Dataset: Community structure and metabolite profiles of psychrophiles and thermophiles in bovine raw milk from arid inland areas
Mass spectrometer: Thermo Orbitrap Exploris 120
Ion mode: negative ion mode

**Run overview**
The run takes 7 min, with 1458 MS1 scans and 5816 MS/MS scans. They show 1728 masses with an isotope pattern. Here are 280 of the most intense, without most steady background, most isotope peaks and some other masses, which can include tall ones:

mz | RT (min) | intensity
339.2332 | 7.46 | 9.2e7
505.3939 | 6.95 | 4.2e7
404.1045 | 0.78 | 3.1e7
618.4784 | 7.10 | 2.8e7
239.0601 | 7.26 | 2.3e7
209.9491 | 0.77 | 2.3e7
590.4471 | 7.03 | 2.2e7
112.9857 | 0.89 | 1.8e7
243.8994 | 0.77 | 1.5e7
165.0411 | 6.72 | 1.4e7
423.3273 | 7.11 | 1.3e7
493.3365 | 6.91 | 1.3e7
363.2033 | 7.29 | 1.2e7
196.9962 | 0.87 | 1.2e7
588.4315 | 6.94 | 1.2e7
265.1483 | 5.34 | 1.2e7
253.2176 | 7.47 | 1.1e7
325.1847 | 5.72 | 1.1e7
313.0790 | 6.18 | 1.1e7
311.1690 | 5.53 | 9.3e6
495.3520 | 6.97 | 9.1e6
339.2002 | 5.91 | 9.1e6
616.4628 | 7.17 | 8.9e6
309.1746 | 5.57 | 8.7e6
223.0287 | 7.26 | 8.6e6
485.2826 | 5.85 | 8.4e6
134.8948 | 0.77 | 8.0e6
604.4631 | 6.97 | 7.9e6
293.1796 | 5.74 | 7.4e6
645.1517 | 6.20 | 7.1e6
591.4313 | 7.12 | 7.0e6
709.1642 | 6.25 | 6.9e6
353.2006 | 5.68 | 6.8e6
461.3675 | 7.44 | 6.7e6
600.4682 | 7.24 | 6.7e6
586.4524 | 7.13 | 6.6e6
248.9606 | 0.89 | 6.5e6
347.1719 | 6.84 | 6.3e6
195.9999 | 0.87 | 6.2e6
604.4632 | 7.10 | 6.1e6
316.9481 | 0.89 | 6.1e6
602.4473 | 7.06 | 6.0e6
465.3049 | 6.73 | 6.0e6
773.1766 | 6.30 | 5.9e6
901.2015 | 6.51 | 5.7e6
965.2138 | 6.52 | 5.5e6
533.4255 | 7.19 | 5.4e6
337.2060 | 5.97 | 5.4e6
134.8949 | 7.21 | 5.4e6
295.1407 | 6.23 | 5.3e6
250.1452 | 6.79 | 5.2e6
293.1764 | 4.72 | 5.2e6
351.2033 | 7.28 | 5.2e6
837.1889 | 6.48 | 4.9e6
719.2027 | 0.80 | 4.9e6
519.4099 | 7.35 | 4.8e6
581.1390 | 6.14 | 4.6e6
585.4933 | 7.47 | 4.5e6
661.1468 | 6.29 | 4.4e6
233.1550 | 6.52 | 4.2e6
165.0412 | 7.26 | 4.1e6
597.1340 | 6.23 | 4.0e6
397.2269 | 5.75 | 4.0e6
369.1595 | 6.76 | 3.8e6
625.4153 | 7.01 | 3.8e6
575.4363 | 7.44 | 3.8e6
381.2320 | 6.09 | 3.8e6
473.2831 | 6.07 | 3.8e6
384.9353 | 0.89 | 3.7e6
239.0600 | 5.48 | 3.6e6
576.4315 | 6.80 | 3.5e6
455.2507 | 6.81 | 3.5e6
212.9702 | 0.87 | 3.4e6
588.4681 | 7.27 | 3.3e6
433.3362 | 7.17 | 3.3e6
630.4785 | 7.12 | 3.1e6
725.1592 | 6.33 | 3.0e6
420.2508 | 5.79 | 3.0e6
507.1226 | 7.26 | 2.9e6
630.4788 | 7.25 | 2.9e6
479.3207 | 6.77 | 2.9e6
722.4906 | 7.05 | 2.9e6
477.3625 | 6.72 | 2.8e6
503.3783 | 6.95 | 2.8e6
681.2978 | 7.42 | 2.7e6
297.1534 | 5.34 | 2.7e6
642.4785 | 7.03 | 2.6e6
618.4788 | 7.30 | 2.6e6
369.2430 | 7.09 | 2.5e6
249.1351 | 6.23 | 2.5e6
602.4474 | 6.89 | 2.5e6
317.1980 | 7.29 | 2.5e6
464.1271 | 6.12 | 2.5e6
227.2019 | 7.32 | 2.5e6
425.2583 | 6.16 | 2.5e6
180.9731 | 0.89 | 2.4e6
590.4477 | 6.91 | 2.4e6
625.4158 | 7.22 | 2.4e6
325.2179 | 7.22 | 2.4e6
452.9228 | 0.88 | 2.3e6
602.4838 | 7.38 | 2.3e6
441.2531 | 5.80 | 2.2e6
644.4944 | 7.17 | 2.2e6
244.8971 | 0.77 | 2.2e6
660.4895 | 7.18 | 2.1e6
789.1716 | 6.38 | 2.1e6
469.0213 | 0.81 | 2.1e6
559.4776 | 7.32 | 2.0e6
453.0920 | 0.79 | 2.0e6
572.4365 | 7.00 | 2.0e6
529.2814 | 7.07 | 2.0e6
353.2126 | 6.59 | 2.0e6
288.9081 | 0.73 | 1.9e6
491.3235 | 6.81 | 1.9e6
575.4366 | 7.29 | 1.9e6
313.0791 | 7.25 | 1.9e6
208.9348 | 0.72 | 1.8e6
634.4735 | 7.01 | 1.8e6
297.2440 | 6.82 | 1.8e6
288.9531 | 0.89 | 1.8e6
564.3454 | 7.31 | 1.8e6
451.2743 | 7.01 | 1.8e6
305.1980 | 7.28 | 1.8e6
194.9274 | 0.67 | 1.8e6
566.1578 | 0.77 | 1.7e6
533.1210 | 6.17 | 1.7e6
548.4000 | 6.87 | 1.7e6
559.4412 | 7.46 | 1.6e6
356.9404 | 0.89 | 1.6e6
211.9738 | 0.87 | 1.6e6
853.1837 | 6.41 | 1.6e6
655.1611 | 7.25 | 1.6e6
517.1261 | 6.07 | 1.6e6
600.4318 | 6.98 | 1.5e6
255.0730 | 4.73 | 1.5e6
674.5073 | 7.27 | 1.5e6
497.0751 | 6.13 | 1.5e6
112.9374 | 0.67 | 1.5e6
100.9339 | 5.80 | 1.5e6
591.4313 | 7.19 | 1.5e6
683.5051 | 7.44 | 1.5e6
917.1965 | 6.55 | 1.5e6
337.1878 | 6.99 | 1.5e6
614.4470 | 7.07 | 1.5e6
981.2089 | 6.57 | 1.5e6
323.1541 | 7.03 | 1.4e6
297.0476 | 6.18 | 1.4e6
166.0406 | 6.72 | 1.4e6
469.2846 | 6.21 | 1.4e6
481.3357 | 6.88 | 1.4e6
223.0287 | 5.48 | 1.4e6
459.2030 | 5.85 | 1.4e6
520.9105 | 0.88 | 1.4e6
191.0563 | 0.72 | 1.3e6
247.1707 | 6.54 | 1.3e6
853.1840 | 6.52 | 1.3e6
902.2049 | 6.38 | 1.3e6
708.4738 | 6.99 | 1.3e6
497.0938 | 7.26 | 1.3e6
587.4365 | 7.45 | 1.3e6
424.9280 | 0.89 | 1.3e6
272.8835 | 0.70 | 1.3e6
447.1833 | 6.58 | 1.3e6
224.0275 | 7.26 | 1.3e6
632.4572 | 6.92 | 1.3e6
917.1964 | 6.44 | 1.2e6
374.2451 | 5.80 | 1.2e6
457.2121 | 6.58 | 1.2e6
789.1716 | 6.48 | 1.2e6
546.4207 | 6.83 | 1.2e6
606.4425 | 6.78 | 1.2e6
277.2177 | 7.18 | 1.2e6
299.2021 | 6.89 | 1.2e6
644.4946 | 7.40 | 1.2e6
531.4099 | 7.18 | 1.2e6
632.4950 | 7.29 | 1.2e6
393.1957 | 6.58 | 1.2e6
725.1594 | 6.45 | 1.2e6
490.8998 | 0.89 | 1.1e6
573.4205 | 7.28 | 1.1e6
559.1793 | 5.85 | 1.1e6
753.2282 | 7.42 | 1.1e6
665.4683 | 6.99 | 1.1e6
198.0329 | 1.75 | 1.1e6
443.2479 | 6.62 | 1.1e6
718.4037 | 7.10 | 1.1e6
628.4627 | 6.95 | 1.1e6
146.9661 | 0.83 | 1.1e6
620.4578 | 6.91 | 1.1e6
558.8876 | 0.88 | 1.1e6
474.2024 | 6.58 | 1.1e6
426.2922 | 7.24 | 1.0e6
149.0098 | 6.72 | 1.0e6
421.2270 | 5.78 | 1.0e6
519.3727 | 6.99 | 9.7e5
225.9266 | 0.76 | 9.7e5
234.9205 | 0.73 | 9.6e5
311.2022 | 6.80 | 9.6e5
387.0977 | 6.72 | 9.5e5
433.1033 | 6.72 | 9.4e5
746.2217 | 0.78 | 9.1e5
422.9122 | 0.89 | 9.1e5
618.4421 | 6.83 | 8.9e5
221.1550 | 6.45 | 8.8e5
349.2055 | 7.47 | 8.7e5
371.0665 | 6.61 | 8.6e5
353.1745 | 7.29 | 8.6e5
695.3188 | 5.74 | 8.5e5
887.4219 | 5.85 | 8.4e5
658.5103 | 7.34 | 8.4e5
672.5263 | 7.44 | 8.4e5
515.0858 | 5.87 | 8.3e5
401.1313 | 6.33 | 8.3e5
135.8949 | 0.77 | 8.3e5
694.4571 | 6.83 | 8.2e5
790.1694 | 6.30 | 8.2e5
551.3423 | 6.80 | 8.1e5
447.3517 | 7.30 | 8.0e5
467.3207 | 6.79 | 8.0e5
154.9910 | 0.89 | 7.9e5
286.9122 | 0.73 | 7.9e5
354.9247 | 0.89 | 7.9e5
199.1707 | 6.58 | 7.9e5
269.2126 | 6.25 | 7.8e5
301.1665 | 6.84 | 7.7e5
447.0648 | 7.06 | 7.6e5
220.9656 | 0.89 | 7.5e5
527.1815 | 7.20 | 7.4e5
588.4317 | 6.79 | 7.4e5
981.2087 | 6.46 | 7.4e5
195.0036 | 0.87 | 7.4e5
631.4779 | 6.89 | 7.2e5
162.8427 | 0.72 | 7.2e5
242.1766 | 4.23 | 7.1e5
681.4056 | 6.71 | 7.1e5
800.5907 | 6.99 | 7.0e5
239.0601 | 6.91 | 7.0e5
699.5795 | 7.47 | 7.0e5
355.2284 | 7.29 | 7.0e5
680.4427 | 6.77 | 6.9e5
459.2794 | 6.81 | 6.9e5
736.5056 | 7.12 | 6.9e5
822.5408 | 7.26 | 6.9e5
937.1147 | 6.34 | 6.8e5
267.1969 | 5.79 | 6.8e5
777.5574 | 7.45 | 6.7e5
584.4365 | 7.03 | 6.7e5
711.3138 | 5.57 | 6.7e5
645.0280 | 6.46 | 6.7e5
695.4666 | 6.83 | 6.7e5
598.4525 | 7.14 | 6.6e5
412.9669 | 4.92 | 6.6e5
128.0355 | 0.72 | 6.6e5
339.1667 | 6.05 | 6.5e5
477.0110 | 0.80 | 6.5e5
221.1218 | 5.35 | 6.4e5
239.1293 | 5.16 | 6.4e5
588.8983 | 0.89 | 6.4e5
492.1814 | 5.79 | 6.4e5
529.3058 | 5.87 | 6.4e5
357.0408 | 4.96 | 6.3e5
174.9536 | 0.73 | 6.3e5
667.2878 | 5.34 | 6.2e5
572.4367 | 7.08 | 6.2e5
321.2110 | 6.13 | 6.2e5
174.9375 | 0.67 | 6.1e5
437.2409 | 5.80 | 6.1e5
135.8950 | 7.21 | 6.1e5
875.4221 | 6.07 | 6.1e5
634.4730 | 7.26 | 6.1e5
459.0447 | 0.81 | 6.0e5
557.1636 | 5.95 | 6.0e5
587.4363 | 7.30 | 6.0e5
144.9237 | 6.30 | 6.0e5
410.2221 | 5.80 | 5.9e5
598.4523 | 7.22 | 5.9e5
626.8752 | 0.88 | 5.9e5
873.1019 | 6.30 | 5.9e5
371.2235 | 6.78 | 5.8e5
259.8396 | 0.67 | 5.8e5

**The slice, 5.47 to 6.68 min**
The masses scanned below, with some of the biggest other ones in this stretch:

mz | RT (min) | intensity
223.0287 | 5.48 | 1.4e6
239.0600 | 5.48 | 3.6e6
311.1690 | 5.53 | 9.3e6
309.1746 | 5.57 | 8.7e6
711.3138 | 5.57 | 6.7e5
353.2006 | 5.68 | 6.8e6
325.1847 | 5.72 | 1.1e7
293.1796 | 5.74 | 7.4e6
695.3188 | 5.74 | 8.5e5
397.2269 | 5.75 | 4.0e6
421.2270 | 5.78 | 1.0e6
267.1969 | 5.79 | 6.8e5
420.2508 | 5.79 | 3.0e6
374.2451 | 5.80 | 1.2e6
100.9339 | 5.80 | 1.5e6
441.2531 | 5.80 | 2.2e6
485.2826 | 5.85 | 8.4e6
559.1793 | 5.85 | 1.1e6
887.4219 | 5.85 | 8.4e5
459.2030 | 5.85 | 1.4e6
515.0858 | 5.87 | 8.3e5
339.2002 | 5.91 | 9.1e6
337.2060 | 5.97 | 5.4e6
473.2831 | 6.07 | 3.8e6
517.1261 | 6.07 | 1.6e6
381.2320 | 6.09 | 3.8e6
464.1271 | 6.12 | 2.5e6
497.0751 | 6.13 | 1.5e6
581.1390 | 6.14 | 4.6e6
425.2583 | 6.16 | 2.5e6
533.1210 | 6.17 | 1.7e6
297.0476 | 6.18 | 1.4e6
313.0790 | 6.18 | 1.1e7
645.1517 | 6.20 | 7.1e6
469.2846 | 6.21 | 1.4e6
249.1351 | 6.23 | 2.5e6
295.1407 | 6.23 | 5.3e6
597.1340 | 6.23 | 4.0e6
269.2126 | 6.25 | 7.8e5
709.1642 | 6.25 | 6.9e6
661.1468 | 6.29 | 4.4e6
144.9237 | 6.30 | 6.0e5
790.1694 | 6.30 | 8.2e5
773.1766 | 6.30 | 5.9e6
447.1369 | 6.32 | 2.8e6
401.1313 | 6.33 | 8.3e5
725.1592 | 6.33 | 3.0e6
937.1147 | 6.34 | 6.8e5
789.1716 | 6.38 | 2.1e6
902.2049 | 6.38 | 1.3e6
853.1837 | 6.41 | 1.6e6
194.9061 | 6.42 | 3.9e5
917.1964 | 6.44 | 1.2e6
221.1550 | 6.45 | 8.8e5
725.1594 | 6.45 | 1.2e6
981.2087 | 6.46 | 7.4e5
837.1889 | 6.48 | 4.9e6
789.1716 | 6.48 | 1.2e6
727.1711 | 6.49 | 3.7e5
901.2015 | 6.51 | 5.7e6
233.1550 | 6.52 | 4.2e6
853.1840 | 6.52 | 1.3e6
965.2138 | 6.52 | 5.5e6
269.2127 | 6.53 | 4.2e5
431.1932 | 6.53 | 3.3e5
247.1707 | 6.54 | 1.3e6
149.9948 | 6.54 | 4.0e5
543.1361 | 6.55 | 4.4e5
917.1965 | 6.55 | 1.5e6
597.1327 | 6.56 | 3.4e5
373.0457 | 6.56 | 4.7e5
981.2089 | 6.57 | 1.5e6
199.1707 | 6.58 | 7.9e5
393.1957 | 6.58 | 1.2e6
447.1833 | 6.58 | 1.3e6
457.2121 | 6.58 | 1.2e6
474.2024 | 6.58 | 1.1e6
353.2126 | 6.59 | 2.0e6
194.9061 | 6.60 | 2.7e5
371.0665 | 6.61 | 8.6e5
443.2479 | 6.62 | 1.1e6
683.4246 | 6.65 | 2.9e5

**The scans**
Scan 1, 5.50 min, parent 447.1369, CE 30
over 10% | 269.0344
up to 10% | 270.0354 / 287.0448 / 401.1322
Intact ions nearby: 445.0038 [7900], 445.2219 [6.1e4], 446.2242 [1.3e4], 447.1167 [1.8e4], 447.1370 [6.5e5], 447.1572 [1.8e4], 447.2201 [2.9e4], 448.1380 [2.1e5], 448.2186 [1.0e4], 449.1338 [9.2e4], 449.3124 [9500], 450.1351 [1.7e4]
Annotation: Candidate ion formulas, none certain: C16H23N4O11-, score 0.11; C19H28ClN2O6S-, score 0.09. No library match.

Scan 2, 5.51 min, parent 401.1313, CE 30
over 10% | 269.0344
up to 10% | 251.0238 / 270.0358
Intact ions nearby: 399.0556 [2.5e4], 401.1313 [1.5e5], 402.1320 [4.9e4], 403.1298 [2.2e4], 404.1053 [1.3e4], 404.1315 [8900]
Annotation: Candidate ion formulas, none certain: C17H26N2O5PS-, score 0.28. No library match.

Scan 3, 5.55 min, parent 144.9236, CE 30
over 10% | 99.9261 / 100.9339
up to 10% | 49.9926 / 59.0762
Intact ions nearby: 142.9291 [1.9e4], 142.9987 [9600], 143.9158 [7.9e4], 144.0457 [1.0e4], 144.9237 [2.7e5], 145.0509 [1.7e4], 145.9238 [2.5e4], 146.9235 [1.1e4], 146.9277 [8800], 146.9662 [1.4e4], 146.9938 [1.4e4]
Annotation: Likely inorganic or metal-containing ion. (p = 0.65)

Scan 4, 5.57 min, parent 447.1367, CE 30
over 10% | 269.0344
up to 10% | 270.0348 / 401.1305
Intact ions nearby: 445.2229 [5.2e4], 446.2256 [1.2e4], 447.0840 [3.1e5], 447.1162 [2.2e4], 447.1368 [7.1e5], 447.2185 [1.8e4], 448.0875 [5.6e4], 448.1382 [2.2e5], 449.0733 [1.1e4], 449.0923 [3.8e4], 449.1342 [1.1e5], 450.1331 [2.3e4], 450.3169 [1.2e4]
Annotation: Candidate ion formulas, none certain: C19H28ClN2O6S-, score 0.09. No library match.

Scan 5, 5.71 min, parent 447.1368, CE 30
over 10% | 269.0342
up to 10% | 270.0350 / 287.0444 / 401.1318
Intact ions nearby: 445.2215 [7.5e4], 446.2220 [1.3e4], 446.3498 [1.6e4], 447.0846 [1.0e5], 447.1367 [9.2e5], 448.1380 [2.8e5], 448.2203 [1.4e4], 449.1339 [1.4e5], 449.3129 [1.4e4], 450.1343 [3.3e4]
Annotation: Candidate ion formulas, none certain: C16H23N4O11-, score 0.11. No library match.

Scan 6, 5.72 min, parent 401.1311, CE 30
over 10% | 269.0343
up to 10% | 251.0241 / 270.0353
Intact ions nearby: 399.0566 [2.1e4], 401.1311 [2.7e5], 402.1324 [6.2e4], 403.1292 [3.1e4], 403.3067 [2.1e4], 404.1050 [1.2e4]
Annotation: Candidate ion formulas, none certain: C17H26N2O5PS-, score 0.75. The first would be C17H27N2O5PS as [M-H]-. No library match.

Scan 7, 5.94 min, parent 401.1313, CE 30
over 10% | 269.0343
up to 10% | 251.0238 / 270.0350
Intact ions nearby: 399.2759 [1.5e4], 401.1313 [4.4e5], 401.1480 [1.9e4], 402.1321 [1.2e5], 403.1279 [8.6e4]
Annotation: Candidate ion formulas, none certain: C17H26N2O5PS-, score 0.43. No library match.

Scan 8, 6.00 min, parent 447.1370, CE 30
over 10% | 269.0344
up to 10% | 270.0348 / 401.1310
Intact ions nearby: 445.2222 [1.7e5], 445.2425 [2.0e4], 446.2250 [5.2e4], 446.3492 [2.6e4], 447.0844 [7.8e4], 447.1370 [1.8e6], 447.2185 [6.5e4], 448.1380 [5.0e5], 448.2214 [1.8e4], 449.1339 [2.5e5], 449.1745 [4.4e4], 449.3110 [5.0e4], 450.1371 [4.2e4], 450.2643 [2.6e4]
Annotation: Candidate ion formulas, none certain: C25H20FN2O5-, score 0.52; C16H23N4O11-, score 0.12. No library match.

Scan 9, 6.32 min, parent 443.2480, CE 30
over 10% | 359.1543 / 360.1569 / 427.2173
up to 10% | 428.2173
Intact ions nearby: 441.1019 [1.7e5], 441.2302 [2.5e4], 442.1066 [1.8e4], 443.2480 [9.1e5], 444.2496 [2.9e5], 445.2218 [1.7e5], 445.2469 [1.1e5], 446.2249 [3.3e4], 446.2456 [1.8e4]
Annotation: Candidate ion formulas, none certain: C23H39O6S-, score 0.83. The first would be C23H40O6S as [M-H]-. Assuming C23H39O6S-: assigned product ions: 427.2173 C22H35O6S-, 359.1543 C17H27O6S-. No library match.

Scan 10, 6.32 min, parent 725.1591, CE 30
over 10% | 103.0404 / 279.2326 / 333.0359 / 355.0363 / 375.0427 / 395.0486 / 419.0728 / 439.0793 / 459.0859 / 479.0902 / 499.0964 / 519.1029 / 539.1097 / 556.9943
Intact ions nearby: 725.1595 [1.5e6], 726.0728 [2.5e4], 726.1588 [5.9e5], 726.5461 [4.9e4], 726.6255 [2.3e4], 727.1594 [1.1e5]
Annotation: No formula scored well. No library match.

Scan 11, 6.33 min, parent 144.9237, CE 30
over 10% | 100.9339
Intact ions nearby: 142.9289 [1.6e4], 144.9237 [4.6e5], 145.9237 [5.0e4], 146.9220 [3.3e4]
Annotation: Likely inorganic or metal-containing ion. A better scan would help confirm this. (p = 0.78)

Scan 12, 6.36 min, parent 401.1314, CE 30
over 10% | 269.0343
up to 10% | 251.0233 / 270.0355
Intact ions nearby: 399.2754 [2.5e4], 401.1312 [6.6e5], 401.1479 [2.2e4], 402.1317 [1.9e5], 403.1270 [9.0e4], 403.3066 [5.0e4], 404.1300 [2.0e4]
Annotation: Candidate ion formulas, none certain: C17H26N2O5PS-, score 0.83. The first would be C17H27N2O5PS as [M-H]-. Assuming C17H26N2O5PS-: fragments: 269.0343 C10H10N2O5P-, 251.0233 C10H8N2O4P-. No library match.

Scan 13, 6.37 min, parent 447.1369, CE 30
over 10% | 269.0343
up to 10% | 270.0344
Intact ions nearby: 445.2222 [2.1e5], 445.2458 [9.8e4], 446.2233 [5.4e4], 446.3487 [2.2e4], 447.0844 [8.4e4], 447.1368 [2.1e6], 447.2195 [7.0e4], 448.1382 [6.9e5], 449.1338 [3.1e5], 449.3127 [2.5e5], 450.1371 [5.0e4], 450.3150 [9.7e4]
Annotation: Candidate ion formulas, none certain: C23H22F3N2O2S-, score 0.65. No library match.

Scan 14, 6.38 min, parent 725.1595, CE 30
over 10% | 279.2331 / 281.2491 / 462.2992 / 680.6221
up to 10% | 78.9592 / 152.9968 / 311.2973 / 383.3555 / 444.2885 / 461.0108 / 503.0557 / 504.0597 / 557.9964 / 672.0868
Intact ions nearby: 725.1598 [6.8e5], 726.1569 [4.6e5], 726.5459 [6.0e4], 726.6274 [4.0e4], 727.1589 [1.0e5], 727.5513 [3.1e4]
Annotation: Best ion formula, uncertain: C31H33O20-. A better scan would help confirm this.

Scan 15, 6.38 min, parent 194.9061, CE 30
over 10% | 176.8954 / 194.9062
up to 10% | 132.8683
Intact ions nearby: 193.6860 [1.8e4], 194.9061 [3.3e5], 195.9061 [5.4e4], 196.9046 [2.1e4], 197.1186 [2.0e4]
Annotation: Likely inorganic or metal-containing ion. A better scan would help confirm this. (p = 0.78)

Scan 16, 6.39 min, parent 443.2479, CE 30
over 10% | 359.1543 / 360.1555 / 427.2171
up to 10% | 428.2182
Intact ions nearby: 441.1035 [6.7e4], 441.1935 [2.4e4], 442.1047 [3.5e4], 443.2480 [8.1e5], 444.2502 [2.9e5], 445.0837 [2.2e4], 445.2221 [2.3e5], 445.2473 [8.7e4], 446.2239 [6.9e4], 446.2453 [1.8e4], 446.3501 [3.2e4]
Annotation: Candidate ion formulas, none certain: C23H39O6S-, score 0.32. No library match.

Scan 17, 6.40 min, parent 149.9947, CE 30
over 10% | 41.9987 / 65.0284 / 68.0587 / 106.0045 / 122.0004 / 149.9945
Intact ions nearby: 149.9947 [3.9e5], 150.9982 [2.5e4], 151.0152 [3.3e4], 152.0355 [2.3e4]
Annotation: C5N3O3-; most likely C5HN3O3 as [M-H]-. No structure assigned.

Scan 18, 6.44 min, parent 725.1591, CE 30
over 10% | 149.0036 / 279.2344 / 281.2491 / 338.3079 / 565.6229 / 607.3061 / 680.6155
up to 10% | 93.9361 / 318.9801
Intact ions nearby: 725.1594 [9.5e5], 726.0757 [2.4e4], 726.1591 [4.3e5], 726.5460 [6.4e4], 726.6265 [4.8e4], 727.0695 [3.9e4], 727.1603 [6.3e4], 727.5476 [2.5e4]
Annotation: Best ion formula, uncertain: C31H33O20-. A better scan would help confirm this.

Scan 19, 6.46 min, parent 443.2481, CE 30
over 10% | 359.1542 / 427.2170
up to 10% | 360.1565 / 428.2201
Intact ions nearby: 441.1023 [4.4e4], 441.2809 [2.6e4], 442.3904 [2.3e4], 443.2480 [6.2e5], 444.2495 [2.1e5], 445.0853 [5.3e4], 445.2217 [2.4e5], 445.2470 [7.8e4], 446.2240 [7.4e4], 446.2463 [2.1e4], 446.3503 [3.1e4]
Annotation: Candidate ion formulas, none certain: C23H39O6S-, score 0.82. The first would be C23H40O6S as [M-H]-. Assuming C23H39O6S-: fragments: 427.2170 C22H35O6S-, 359.1542 C17H27O6S-. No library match.

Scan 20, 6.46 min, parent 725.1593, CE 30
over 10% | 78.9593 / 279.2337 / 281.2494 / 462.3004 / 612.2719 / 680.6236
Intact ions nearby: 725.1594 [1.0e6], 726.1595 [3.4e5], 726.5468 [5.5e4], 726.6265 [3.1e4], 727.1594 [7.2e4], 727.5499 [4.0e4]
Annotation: Best ion formula, uncertain: C31H33O20-. A better scan would help confirm this.

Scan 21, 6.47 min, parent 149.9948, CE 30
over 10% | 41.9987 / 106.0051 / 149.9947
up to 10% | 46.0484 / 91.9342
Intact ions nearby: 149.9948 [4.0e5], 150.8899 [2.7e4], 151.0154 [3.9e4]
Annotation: Best ion formula, uncertain: C5N3O3-.

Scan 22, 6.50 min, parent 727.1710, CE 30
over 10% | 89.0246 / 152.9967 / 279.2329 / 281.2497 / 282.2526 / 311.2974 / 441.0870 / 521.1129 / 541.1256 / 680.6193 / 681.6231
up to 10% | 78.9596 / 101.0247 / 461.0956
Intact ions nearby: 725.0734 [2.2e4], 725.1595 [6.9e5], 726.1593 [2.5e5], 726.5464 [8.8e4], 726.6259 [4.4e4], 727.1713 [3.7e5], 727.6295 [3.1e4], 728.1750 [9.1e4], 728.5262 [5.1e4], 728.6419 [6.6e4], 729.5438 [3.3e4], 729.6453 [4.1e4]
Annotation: No formula scored well. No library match.

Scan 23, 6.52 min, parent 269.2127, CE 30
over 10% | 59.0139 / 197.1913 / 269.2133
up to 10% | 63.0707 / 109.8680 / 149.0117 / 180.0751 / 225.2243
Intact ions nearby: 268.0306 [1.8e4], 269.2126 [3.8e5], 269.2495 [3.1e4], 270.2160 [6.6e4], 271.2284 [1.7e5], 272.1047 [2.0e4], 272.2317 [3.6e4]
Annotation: C16H29O3-; most likely C16H30O3 as [M-H]-. No structure assigned. A better scan would help confirm this. (p = 0.80).
Assigned peaks:
- 269.2133 precursor
- 197.1913 C13H25O- loss of C3H4O2
- 59.0139 C2H3O2-

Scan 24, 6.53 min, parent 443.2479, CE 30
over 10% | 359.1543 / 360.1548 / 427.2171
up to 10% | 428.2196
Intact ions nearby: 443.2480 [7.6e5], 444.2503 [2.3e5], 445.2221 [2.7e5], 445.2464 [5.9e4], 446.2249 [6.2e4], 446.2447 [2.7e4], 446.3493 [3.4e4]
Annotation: Candidate ion formulas, none certain: C23H39O6S-, score 0.82. The first would be C23H40O6S as [M-H]-. Assuming C23H39O6S-: assigned ions: 427.2171 C22H35O6S-, 359.1543 C17H27O6S-. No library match.

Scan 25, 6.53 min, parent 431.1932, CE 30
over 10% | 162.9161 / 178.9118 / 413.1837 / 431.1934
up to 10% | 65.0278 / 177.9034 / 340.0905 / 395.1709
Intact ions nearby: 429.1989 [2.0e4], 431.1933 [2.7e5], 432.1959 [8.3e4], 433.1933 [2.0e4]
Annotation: Neutral losses: H2O to 413.1837, 2 H2O to 395.1709. No formula scored well. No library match.

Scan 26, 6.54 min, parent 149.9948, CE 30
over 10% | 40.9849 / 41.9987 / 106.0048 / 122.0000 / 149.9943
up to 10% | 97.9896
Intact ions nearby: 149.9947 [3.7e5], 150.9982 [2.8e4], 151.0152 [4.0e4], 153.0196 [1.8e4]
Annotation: C5N3O3-; most likely C5HN3O3 as [M-H]-. No structure assigned.

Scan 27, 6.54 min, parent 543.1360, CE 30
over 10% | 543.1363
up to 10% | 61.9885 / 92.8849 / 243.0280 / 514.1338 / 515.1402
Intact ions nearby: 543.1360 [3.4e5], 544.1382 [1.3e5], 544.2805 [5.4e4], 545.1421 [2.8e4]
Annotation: Best ion formula, uncertain: C36H19N2O4-. (p = 0.89).
Assigned peaks:
- 543.1363 precursor
- 515.1402 C35H19N2O3- loss of CO
- 514.1338 C35H18N2O3-•

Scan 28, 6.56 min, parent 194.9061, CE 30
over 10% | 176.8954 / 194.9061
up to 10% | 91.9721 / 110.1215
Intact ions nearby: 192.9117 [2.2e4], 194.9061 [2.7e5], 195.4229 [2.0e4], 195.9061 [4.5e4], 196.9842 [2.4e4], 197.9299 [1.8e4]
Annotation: Likely inorganic or metal-containing ion. A better scan would help confirm this. (p = 0.78)

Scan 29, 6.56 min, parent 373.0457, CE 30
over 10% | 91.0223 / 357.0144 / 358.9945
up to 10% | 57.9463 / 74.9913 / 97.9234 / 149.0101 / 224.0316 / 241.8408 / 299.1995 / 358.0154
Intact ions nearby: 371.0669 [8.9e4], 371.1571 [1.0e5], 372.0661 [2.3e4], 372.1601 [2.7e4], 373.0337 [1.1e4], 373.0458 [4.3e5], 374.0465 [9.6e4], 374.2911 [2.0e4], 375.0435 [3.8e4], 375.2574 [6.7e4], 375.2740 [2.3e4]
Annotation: Candidate ion formulas, none certain: C12H13N4O8S-, score 0.13. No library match.

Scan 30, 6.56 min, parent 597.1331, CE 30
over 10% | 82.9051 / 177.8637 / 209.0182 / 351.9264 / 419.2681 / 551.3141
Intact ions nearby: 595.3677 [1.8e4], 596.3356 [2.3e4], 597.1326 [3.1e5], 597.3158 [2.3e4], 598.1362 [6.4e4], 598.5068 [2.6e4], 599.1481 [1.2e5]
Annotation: Best ion formula, uncertain: C34H26ClO8-. Another ion of the same compound would help confirm this. Much of the strong signal is not assigned to this ion.

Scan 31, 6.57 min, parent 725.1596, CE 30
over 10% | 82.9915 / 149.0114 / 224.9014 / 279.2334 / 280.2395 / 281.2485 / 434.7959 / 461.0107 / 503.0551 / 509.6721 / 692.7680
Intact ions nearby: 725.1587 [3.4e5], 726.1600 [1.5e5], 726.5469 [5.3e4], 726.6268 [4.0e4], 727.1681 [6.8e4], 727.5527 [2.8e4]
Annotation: Best ion formula, uncertain: C31H33O20-. A better scan would help confirm this. Much of the strong signal is not assigned to this ion.

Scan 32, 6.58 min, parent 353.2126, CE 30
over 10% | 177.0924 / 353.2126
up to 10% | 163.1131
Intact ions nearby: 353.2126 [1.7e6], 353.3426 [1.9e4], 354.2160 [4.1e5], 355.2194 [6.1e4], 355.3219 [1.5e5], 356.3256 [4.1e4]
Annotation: C23H29O3-; most likely C23H30O3 as [M-H]-. No structure assigned. (p = 1.00).
Chance of each structure for C23H30O3 [M-H]-:
- 10% Cc1cc(Cc2cc(C)cc(C(C)(C)C=O)c2O)c(O)c(C(C)(C)C)c1 (in silico)
- 9% Cc1cc(C(C)(C)C)cc(Cc2cc(C(C)(C)C)cc(C=O)c2O)c1O
- 4% Cc1cc(Cc2cc(C=O)cc(C(C)(C)C)c2O)c(O)c(C(C)(C)C)c1 (in silico)
- 3% bis(3-tert-butyl-2-hydroxy-5-methylphenyl)methanone, Cc1cc(C(=O)c2cc(C)cc(C(C)(C)C)c2O)c(O)c(C(C)(C)C)c1
- 74% not listed
Assigned peaks:
- 353.2126 precursor
- 177.0924 C11H13O2-
- 163.1131 C11H15O-

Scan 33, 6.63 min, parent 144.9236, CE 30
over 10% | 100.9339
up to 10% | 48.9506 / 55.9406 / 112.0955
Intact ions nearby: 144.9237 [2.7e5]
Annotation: Likely inorganic or metal-containing ion. (p = 0.65)

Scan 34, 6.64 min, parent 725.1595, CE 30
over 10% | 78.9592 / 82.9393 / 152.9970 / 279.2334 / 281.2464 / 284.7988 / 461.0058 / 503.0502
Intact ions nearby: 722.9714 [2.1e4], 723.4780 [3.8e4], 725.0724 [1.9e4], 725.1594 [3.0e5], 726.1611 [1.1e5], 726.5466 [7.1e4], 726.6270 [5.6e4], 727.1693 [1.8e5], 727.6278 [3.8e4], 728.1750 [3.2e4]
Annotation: Best ion formula, uncertain: C31H33O20-. A better scan would help confirm this.

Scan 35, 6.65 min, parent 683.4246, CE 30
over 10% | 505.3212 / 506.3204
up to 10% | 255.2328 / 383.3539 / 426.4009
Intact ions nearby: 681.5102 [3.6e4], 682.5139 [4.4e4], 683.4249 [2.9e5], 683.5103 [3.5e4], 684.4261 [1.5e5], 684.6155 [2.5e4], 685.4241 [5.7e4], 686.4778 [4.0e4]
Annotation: Candidate ion formulas, none certain: C34H59N4O10-, score 0.10. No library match.

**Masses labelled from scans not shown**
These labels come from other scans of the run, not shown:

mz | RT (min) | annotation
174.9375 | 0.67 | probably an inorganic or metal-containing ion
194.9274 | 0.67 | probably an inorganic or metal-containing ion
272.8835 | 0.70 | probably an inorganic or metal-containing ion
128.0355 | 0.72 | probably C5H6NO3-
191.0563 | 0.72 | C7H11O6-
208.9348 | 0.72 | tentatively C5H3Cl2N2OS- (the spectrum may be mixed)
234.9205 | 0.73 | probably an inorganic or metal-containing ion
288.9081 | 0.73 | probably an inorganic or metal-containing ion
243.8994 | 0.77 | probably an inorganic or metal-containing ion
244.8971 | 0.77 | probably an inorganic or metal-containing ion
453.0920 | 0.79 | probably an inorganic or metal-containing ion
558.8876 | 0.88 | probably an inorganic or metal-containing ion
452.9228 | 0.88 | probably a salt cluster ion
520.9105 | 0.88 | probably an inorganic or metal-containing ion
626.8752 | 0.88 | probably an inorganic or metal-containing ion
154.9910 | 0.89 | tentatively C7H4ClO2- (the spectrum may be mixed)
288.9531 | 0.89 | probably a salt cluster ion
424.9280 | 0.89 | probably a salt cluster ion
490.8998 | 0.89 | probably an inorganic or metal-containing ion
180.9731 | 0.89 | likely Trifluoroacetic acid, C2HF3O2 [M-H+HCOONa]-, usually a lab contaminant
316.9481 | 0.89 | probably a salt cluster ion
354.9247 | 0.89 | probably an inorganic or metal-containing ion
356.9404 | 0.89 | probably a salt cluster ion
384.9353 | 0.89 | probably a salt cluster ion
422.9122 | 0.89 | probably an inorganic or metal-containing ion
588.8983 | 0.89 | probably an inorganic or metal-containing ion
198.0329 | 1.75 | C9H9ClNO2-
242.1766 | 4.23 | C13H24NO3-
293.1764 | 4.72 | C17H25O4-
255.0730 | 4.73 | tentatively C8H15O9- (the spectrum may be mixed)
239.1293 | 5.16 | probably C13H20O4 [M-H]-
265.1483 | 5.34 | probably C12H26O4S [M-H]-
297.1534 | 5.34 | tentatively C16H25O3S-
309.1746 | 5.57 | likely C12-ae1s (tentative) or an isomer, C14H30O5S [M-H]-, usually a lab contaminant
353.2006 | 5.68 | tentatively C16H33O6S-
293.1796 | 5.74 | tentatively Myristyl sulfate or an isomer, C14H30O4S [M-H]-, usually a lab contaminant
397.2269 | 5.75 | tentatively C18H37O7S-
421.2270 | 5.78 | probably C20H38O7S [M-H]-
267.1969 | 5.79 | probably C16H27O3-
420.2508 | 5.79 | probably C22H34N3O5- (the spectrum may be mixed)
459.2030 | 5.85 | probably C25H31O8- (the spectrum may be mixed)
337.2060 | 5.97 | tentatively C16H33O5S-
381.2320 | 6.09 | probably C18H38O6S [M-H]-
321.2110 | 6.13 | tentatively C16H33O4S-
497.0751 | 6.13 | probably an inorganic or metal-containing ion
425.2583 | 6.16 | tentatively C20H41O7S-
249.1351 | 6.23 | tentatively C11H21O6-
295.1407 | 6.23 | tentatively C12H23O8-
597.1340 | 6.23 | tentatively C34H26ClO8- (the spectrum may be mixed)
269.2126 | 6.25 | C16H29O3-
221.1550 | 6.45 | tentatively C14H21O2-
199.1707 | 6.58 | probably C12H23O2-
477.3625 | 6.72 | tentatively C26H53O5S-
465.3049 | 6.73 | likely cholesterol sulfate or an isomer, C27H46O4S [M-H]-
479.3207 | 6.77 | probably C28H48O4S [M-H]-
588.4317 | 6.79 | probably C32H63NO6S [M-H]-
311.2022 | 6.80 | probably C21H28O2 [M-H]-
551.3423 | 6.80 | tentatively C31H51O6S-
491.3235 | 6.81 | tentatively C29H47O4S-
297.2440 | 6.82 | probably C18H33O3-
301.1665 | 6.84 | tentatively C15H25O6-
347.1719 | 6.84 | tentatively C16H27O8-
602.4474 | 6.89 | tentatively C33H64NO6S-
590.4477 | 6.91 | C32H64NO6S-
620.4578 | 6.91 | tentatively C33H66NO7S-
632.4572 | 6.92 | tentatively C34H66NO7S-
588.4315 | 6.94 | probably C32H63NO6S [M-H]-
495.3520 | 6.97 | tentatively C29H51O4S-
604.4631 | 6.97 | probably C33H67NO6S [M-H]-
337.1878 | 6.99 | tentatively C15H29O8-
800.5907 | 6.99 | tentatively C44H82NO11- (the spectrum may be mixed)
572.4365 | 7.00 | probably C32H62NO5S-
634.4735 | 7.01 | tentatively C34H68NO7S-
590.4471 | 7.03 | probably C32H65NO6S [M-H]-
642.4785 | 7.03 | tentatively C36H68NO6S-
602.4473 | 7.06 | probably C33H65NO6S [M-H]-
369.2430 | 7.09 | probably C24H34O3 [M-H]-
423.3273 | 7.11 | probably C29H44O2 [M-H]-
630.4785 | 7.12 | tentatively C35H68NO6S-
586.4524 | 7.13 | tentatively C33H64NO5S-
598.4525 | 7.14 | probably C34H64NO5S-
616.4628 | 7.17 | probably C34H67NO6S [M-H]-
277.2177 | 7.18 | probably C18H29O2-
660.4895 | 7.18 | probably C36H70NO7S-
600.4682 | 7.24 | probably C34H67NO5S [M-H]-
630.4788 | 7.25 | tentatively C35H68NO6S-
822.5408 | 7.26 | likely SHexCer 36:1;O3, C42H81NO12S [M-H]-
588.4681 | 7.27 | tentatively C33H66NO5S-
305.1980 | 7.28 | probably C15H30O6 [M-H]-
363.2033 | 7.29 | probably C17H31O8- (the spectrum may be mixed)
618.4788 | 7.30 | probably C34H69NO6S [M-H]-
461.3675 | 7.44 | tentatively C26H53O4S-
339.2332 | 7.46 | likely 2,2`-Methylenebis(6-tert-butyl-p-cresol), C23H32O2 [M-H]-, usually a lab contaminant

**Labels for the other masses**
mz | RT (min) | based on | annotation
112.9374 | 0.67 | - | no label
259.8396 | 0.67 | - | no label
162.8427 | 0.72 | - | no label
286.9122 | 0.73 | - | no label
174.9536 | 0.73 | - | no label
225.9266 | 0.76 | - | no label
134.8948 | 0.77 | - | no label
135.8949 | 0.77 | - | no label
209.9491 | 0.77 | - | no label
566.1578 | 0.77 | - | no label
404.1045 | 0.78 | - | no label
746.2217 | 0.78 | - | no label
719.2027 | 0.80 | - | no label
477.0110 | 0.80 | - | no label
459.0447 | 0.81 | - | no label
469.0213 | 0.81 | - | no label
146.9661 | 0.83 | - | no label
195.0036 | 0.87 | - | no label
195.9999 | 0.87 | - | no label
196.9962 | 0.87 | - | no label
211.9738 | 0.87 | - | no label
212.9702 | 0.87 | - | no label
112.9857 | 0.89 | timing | probably [M-H]- of the molecule that gives 180.9731 (likely Trifluoroacetic acid), usually a lab contaminant
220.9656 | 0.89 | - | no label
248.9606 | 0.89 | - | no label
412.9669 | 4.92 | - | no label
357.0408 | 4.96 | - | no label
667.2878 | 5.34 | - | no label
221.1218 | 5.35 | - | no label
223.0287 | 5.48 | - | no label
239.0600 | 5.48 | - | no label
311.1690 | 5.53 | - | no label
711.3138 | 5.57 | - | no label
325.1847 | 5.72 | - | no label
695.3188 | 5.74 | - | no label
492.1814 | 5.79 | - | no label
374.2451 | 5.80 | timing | probably [M-H]- of the molecule that gives 420.2508 (C21H33N3O3)
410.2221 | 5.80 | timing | probably [M+Cl]- of the molecule that gives 420.2508 (C21H33N3O3)
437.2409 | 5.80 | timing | probably [M+NO3]- of the molecule that gives 420.2508 (C21H33N3O3)
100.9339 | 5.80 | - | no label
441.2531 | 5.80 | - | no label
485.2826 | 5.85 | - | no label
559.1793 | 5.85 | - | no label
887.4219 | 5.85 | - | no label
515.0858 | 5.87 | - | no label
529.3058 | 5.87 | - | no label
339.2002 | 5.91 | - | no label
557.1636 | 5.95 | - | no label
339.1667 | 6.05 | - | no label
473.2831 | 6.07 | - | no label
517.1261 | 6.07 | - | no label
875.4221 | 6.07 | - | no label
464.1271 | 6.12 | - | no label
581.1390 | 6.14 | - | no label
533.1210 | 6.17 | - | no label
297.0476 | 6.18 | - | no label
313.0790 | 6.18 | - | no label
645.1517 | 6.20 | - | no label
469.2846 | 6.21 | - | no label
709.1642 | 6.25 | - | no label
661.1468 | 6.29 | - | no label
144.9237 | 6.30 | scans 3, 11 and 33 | probably an inorganic or metal-containing ion
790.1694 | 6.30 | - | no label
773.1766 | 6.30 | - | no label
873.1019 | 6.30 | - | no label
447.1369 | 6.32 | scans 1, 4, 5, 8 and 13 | no label
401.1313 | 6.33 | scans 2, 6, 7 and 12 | no label
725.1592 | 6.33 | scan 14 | tentatively C31H33O20-
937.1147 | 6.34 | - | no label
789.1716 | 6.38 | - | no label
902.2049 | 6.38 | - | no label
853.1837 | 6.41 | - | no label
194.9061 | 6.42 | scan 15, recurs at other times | probably an inorganic or metal-containing ion (perhaps background, or a peak's tail)
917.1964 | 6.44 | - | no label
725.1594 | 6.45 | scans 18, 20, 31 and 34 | tentatively C31H33O20-
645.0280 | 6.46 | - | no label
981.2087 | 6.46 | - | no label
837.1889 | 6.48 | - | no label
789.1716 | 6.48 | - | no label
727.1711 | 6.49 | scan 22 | no label
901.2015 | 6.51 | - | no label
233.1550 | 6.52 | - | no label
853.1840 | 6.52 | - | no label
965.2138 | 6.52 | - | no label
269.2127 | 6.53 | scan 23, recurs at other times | probably C16H30O3 [M-H]- (perhaps background, or a peak's tail)
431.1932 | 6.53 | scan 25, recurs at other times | no label (perhaps background, or a peak's tail)
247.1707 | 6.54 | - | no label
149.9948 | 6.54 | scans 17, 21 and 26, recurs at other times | probably C5HN3O3 [M-H]- (perhaps background, or a peak's tail)
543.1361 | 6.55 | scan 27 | tentatively C36H19N2O4-
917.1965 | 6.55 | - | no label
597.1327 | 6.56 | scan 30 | tentatively C34H26ClO8- (the spectrum may be mixed)
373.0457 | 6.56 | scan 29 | no label
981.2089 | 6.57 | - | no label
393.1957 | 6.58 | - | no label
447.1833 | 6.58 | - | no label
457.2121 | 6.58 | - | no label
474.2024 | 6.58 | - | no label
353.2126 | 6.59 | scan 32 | probably C23H30O3 [M-H]-
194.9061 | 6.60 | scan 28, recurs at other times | probably an inorganic or metal-containing ion (perhaps background, or a peak's tail)
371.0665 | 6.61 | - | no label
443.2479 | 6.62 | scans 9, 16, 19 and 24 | no label
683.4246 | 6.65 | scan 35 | no label
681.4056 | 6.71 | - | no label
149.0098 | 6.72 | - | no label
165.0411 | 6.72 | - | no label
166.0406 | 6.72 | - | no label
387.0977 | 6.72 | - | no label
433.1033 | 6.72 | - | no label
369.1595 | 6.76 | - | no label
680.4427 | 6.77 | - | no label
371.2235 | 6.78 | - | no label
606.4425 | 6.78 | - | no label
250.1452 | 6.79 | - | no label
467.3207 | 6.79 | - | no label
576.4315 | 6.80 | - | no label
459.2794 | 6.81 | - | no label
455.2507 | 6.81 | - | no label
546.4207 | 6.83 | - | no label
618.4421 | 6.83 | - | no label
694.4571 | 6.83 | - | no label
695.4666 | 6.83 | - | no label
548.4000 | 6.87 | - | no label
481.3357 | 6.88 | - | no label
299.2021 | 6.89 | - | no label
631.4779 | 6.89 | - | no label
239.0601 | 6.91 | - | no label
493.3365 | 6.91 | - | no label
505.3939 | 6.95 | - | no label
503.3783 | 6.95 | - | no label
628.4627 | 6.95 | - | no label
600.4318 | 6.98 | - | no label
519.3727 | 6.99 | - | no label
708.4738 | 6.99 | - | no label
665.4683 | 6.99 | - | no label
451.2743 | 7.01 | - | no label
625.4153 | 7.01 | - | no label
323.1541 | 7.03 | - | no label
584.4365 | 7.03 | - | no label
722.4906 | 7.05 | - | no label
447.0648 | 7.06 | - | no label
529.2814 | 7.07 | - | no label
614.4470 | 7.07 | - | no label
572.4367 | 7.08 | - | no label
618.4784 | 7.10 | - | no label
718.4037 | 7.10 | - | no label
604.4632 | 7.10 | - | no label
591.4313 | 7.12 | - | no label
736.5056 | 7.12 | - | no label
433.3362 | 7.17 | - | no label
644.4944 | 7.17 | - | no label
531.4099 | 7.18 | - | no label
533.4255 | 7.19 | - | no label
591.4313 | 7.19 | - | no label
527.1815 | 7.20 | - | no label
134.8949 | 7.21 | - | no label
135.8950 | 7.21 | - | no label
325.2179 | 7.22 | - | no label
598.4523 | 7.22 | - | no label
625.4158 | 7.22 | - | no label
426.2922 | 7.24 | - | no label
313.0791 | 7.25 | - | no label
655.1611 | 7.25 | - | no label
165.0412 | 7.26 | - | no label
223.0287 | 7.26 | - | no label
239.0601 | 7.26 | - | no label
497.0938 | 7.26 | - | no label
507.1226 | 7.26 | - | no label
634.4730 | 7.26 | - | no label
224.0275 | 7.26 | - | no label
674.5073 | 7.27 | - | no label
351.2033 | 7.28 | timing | probably [M+HCOO]- of the molecule that gives 305.1980 (C15H30O6)
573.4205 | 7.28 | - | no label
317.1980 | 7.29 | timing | probably [M-H]- of the molecule that gives 363.2033 (C16H30O6)
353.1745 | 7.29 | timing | probably [M+Cl]- of the molecule that gives 363.2033 (C16H30O6)
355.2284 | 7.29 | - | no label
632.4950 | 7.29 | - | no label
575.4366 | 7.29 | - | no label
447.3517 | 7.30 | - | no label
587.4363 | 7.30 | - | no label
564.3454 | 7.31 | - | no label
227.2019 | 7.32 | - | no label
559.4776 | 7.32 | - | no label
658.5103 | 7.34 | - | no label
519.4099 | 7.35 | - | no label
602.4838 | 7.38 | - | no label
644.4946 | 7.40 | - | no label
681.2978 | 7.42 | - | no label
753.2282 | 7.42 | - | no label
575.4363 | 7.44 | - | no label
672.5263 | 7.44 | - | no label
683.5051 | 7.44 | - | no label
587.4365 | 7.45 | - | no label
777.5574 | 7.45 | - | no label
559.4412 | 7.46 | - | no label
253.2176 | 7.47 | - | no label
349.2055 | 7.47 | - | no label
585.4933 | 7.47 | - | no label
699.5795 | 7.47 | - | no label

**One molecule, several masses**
- At 0.89 min, 2 masses probably come from one molecule, likely Trifluoroacetic acid (C2HF3O2), usually a lab contaminant: 180.9731 [M-H+HCOONa]- and 112.9857 [M-H]-.
- At 5.79 min, 4 masses probably come from one molecule, C21H33N3O3: 420.2508 [M+HCOO]-, 374.2451 [M-H]-, 410.2221 [M+Cl]- and 437.2409 [M+NO3]-.
- At 7.28 min, 2 masses probably come from one molecule, C15H30O6: 305.1980 [M-H]- and 351.2033 [M+HCOO]-.
- At 7.29 min, 3 masses probably come from one molecule, C16H30O6: 363.2033 [M+HCOO]-, 317.1980 [M-H]- and 353.1745 [M+Cl]-.